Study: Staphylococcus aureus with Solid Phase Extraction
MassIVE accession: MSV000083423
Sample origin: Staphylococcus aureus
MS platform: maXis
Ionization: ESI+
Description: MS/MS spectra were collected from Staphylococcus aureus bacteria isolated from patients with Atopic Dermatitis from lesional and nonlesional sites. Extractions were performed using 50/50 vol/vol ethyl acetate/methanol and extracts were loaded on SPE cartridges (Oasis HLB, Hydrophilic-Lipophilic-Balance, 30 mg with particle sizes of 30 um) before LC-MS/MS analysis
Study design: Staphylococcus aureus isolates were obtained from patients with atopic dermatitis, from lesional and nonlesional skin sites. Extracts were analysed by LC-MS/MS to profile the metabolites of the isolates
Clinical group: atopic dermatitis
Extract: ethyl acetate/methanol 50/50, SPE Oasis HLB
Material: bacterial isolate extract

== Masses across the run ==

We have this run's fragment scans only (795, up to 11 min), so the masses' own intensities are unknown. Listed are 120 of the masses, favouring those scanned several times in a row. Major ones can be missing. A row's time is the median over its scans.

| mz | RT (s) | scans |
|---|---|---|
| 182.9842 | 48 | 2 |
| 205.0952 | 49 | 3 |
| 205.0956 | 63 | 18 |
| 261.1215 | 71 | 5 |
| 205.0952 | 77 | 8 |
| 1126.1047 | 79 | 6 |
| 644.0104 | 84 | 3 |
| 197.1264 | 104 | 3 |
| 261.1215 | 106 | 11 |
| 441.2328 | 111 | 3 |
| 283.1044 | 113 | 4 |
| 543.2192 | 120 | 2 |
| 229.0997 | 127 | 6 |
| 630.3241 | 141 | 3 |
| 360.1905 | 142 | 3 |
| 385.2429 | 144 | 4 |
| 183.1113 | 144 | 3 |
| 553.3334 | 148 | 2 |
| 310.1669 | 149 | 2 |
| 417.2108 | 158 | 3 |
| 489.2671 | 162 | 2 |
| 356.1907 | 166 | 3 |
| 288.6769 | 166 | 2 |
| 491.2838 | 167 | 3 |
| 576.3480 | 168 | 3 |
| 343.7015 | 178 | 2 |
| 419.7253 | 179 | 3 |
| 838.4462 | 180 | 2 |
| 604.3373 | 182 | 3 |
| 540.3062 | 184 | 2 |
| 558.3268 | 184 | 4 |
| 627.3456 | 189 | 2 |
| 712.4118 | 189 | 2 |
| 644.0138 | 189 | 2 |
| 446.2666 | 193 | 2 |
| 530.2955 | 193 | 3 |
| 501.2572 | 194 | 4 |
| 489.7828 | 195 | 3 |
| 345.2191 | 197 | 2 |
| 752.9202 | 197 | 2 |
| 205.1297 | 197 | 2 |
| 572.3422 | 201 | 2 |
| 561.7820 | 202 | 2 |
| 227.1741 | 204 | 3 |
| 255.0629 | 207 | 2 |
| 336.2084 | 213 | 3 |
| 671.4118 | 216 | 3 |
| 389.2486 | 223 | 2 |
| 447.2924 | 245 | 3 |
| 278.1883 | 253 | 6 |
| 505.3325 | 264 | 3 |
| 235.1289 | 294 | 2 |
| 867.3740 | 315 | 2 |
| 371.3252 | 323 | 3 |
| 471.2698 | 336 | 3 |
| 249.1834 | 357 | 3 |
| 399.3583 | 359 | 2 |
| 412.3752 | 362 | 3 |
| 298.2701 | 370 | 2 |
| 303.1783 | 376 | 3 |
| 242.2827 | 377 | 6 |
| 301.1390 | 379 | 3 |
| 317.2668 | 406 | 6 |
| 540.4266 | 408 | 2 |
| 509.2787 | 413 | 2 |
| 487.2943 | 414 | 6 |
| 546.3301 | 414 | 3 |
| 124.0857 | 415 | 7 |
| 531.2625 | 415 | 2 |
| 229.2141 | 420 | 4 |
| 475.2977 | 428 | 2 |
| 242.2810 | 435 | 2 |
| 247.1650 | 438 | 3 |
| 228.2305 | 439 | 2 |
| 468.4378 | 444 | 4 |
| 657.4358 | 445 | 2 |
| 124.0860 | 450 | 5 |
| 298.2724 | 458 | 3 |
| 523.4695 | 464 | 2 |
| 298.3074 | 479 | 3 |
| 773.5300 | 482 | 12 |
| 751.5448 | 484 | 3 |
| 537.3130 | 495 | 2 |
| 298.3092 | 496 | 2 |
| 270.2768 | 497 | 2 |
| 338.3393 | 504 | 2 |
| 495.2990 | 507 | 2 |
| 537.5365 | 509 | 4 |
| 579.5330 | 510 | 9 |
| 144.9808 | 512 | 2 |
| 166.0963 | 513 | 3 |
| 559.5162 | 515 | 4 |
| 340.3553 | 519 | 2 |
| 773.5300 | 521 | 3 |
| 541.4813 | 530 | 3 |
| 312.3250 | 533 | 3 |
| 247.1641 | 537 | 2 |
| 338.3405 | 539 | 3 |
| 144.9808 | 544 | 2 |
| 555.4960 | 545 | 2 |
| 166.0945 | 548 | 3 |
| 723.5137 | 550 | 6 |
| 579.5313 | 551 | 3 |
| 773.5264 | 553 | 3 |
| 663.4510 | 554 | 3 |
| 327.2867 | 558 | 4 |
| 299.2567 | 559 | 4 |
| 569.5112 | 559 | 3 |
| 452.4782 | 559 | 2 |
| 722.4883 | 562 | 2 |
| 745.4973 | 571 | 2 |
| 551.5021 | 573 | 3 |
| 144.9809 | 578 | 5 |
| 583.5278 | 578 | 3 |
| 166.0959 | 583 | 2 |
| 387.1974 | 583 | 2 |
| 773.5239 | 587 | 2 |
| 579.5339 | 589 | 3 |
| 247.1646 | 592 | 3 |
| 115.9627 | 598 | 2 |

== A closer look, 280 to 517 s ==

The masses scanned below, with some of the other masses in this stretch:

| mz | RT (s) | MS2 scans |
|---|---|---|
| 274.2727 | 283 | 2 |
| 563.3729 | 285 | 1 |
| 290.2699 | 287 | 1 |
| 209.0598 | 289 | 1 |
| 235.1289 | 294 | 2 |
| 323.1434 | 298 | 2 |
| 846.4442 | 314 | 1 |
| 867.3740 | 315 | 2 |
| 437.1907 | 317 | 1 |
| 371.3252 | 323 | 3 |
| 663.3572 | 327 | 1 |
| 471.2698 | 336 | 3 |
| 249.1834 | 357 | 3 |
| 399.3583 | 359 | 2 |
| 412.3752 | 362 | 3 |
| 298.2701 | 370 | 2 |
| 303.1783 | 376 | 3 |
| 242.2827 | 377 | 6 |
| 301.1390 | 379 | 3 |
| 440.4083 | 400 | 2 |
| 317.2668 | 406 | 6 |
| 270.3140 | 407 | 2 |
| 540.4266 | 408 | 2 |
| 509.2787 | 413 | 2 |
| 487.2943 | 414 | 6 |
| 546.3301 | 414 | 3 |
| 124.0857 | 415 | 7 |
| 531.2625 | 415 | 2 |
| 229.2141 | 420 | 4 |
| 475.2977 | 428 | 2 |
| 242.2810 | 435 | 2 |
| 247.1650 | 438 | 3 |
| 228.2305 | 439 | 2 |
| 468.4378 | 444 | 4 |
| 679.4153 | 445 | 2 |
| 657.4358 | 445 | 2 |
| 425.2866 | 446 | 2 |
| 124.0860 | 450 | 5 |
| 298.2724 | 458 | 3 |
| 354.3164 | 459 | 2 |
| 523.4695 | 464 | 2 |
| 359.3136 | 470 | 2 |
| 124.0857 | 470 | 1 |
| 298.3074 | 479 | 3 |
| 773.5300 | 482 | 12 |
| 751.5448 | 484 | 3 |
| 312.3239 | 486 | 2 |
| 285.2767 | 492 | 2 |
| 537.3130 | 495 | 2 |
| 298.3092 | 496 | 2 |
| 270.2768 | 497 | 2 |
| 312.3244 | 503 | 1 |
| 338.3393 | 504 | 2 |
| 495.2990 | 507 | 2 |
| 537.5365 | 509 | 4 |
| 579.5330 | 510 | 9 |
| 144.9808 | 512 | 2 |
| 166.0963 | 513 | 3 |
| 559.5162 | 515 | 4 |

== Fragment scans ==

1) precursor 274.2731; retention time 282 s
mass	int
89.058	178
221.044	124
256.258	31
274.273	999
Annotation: Composition C16H36NO2+; not identified further. Confidence 0.92.

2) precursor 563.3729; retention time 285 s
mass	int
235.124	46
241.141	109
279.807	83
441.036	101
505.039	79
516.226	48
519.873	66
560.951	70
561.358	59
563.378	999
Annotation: Best ion formula, uncertain: C27H56NaO10+. Another ion of the same compound would help confirm this.

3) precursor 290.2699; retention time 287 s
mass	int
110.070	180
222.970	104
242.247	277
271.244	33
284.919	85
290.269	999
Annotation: Best ion formula, uncertain: C16H36NO3+.

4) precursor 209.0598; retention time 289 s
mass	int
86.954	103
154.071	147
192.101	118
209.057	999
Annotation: Composition C14H9O2+; not identified further. Possibly formed in the source.

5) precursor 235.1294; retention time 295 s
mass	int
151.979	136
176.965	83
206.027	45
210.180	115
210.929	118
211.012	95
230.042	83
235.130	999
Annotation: Composition C12H20NaO3+; not identified further. Another ion of the same compound would help confirm this.

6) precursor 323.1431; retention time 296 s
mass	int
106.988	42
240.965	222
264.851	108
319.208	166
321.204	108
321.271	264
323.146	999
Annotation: Best ion formula, uncertain: C15H24NaO6+. A better scan would help confirm this.

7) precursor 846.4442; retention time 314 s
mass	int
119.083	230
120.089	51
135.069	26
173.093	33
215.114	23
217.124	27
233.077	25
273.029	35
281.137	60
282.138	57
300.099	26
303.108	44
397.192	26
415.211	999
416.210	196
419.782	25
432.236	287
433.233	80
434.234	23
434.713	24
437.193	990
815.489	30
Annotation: Best ion formula, uncertain: C48H64NO12+. Another ion of the same compound would help confirm this. Confidence 0.72.
Annotated peaks:
  281.137 C15H21O5+
  303.108 C13H19O8+
  415.211 C24H31O6+
  416.210 C16H34NO11+
  432.236 C24H34NO6+
  433.233 C28H33O4+

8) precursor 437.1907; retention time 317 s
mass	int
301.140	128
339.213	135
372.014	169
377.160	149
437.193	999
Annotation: Best ion formula, uncertain: C24H30NaO6+. Another ion of the same compound would help confirm this.

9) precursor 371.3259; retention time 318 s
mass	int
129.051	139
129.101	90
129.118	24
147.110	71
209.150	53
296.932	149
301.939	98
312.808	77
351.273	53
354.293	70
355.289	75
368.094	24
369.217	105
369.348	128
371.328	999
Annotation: Best ion formula, uncertain: C21H43N2O3+. A better scan would help confirm this.

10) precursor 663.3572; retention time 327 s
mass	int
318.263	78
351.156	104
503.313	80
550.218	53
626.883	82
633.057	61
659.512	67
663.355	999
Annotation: Best ion formula, uncertain: C30H56NaO14+. Another ion of the same compound would help confirm this.

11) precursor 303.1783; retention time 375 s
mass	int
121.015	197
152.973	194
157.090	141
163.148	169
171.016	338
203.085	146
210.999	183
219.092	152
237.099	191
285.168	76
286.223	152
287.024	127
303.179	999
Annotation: Mass differences fit H2O to 285.168. Fragments with one fitting formula: 163.148 C12H19+.

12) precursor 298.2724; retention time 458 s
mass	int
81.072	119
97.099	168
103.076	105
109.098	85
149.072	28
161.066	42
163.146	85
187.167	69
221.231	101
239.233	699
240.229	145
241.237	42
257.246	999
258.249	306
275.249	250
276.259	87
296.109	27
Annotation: Composition C18H36NO2+; not identified further. Confidence 0.95.
Annotated peaks:
  103.076 C5H11O2+
  163.146 C12H19+
  187.167 C11H23O2+
  239.233 C16H31O+
  240.229 C15H30NO+
  257.246 C16H33O2+

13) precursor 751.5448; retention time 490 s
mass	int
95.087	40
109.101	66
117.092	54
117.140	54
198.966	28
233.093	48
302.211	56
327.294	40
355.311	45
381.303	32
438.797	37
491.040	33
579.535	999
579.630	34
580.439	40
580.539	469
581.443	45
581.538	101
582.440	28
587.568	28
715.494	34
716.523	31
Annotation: Best ion formula, uncertain: C40H80O10P+.
Annotated peaks:
  109.101 C8H13+
  117.092 C6H13O2+
  579.535 C37H71O4+

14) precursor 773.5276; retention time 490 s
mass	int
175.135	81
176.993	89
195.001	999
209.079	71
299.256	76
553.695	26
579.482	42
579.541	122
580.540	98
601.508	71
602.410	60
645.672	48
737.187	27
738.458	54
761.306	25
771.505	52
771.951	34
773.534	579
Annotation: Ion C40H79NaO10P+, likely [M+Na]+ of C40H79O10P; structure open. Confidence 0.92.
Annotated peaks:
  195.001 C3H9NaO6P+
  299.256 C18H35O3+
  773.534 precursor

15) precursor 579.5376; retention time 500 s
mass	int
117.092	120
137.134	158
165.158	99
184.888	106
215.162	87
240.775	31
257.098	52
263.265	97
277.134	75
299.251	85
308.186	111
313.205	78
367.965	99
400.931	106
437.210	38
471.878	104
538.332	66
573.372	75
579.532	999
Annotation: Fragments with one fitting formula: 137.134 C10H17+, 117.092 C6H13O2+.

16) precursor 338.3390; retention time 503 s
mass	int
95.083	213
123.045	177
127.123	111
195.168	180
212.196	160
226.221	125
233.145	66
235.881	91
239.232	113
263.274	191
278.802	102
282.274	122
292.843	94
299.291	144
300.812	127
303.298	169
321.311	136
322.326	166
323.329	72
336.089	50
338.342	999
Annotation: Best ion formula, uncertain: C22H44NO+. A better scan would help confirm this.

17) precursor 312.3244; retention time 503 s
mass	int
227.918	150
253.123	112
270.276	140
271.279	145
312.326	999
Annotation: Best ion formula, uncertain: C20H42NO+.

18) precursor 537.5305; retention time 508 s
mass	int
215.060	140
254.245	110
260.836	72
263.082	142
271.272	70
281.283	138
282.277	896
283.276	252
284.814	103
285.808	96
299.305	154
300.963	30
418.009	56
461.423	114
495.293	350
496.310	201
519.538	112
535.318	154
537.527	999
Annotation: Best ion formula, uncertain: C34H69N2O2+. Confidence 0.51.
Annotated peaks:
  254.245 C16H32NO+
  271.272 C16H35N2O+
  281.283 C19H37O+
  282.277 C18H36NO+
  283.276 C17H35N2O+
  299.305 C18H39N2O+
  537.527 precursor
Candidates for C34H68N2O2 [M+H]+, with the chance of each:
  44% N-[2-(hexadecanoylamino)ethyl]hexadecanamide, CCCCCCCCCCCCCCCC(=O)NCCNC(=O)CCCCCCCCCCCCCCC
  56% something else

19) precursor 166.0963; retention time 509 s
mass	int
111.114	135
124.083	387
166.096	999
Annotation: Composition C8H12N3O+; not identified further. A better scan would help confirm this.

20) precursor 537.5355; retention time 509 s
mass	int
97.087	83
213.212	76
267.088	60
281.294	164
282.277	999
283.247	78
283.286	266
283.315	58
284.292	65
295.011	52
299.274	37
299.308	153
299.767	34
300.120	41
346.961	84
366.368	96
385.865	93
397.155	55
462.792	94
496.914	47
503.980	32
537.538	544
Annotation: [M+H]+ of C34H68N2O2; a weak lead is N-[2-(hexadecanoylamino)ethyl]hexadecanamide, CCCCCCCCCCCCCCCC(=O)NCCNC(=O)CCCCCCCCCCCCCCC or something close to it. Confidence 0.68. Class: Fatty Acyls.
Annotated peaks:
  281.294 C18H37N2+
  282.277 C18H36NO+
  299.308 C18H39N2O+
  366.368 C24H48NO+
  537.538 precursor

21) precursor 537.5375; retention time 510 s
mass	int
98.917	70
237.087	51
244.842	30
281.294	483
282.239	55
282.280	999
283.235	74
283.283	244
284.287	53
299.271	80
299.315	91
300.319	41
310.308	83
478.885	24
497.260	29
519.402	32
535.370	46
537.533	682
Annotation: Ion C34H69N2O2+, likely [M+H]+ of C34H68N2O2; structure open. Confidence 0.95.
Annotated peaks:
  281.294 C18H37N2+
  282.239 C17H32NO2+
  282.280 C18H36NO+
  283.235 C16H31N2O2+
  299.271 C17H35N2O2+
  310.308 C20H40NO+
  537.533 precursor
Candidates for C34H68N2O2 [M+H]+, with the chance of each:
  50% N-[2-(hexadecanoylamino)ethyl]hexadecanamide, CCCCCCCCCCCCCCCC(=O)NCCNC(=O)CCCCCCCCCCCCCCC
  50% something else

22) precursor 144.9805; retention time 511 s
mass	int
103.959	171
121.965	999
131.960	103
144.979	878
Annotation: Reads as inorganic or metal-containing ion. Confidence 0.80.

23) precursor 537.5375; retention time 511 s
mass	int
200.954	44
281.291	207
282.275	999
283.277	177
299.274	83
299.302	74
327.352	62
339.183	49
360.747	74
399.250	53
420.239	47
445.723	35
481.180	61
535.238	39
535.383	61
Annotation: Ion C34H69N2O2+, likely [M+H]+ of C34H68N2O2; structure open. A better scan would help confirm this. Confidence 0.93.
Annotated peaks:
  282.275 C18H36NO+
  299.302 C18H39N2O+
Candidates for C34H68N2O2 [M+H]+, with the chance of each:
  45% N-[2-(hexadecanoylamino)ethyl]hexadecanamide, CCCCCCCCCCCCCCCC(=O)NCCNC(=O)CCCCCCCCCCCCCCC
  55% something else

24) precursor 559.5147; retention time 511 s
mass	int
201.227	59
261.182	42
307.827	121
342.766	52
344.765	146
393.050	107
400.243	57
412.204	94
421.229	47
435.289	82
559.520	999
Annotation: Best ion formula, uncertain: C34H68N2NaO2+. Another ion of the same compound would help confirm this.

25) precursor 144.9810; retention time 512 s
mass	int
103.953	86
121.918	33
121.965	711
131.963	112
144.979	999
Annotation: Reads as inorganic or metal-containing ion. Confidence 0.80.

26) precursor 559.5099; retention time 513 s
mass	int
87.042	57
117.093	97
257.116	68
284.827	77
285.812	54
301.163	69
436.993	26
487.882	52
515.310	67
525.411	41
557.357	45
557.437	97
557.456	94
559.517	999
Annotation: Best ion formula, uncertain: C34H68N2NaO2+. Another ion of the same compound would help confirm this.

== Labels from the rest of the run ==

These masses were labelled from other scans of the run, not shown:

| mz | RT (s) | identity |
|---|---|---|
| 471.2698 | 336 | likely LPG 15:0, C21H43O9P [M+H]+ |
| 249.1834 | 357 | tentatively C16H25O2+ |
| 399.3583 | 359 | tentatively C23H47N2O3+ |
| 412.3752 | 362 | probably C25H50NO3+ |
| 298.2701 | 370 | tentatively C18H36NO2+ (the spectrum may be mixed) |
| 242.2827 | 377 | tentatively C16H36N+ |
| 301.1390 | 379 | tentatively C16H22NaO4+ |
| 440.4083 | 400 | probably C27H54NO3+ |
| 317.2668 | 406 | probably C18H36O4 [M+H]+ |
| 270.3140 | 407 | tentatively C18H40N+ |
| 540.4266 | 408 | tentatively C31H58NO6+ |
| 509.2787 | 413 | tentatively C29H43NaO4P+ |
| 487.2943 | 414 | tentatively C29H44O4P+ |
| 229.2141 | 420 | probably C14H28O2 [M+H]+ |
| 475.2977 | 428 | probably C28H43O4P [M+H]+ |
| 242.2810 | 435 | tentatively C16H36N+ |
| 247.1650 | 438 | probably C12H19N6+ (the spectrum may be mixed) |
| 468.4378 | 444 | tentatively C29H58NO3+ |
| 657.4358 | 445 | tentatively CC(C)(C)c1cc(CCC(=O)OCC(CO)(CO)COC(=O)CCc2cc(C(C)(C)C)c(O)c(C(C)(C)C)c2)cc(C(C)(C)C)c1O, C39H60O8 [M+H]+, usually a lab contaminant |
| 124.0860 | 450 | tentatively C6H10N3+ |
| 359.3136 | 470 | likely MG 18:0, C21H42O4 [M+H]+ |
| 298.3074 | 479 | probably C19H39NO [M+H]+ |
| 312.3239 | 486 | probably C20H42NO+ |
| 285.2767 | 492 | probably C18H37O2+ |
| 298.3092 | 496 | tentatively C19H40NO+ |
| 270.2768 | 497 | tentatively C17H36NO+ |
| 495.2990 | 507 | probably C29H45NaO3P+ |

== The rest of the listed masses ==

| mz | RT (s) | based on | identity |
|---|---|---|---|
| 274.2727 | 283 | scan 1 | C16H36NO2+ |
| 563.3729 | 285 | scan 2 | tentatively C27H56NaO10+ |
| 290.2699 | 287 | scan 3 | tentatively C16H36NO3+ |
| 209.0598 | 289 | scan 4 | probably C14H9O2+ |
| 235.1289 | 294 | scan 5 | probably C12H20NaO3+ |
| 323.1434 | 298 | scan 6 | tentatively C15H24NaO6+ |
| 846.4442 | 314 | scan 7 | tentatively C48H64NO12+ |
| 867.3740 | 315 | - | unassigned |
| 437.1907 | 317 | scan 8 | tentatively C24H30NaO6+ |
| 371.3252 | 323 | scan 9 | tentatively C21H43N2O3+ |
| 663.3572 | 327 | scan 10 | tentatively C30H56NaO14+ |
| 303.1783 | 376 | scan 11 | unassigned |
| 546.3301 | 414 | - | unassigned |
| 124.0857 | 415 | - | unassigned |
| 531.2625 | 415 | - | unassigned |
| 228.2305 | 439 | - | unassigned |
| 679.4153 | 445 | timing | probably [M+Na]+ of the molecule that gives 657.4358 (C39H60O8), usually a lab contaminant |
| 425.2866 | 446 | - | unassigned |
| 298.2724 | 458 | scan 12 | C18H36NO2+ |
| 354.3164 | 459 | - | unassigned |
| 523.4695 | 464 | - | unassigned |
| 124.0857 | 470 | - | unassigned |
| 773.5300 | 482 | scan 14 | probably C40H79O10P [M+Na]+ |
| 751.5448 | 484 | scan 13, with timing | probably [M+H]+ of the molecule that gives 773.5300 (C40H79O10P) |
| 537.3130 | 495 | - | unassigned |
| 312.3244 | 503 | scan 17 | tentatively C20H42NO+ |
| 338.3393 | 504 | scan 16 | tentatively C22H44NO+ |
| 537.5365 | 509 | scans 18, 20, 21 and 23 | tentatively N-[2-(hexadecanoylamino)ethyl]hexadecanamide or an isomer, C34H68N2O2 [M+H]+, usually a lab contaminant |
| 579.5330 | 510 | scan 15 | unassigned |
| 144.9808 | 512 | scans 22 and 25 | probably an inorganic or metal-containing ion |
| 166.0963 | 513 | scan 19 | probably C8H12N3O+ |
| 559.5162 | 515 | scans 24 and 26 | tentatively C34H68N2NaO2+ |

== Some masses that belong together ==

- At 445 s, 2 masses probably come from one molecule, tentatively CC(C)(C)c1cc(CCC(=O)OCC(CO)(CO)COC(=O)CCc2cc(C(C)(C)C)c(O)c(C(C)(C)C)c2)cc(C(C)(C)C)c1O (C39H60O8), usually a lab contaminant: 657.4358 [M+H]+ and 679.4153 [M+Na]+.
- At 482 s, 2 masses probably come from one molecule, C40H79O10P: 773.5300 [M+Na]+ and 751.5448 [M+H]+.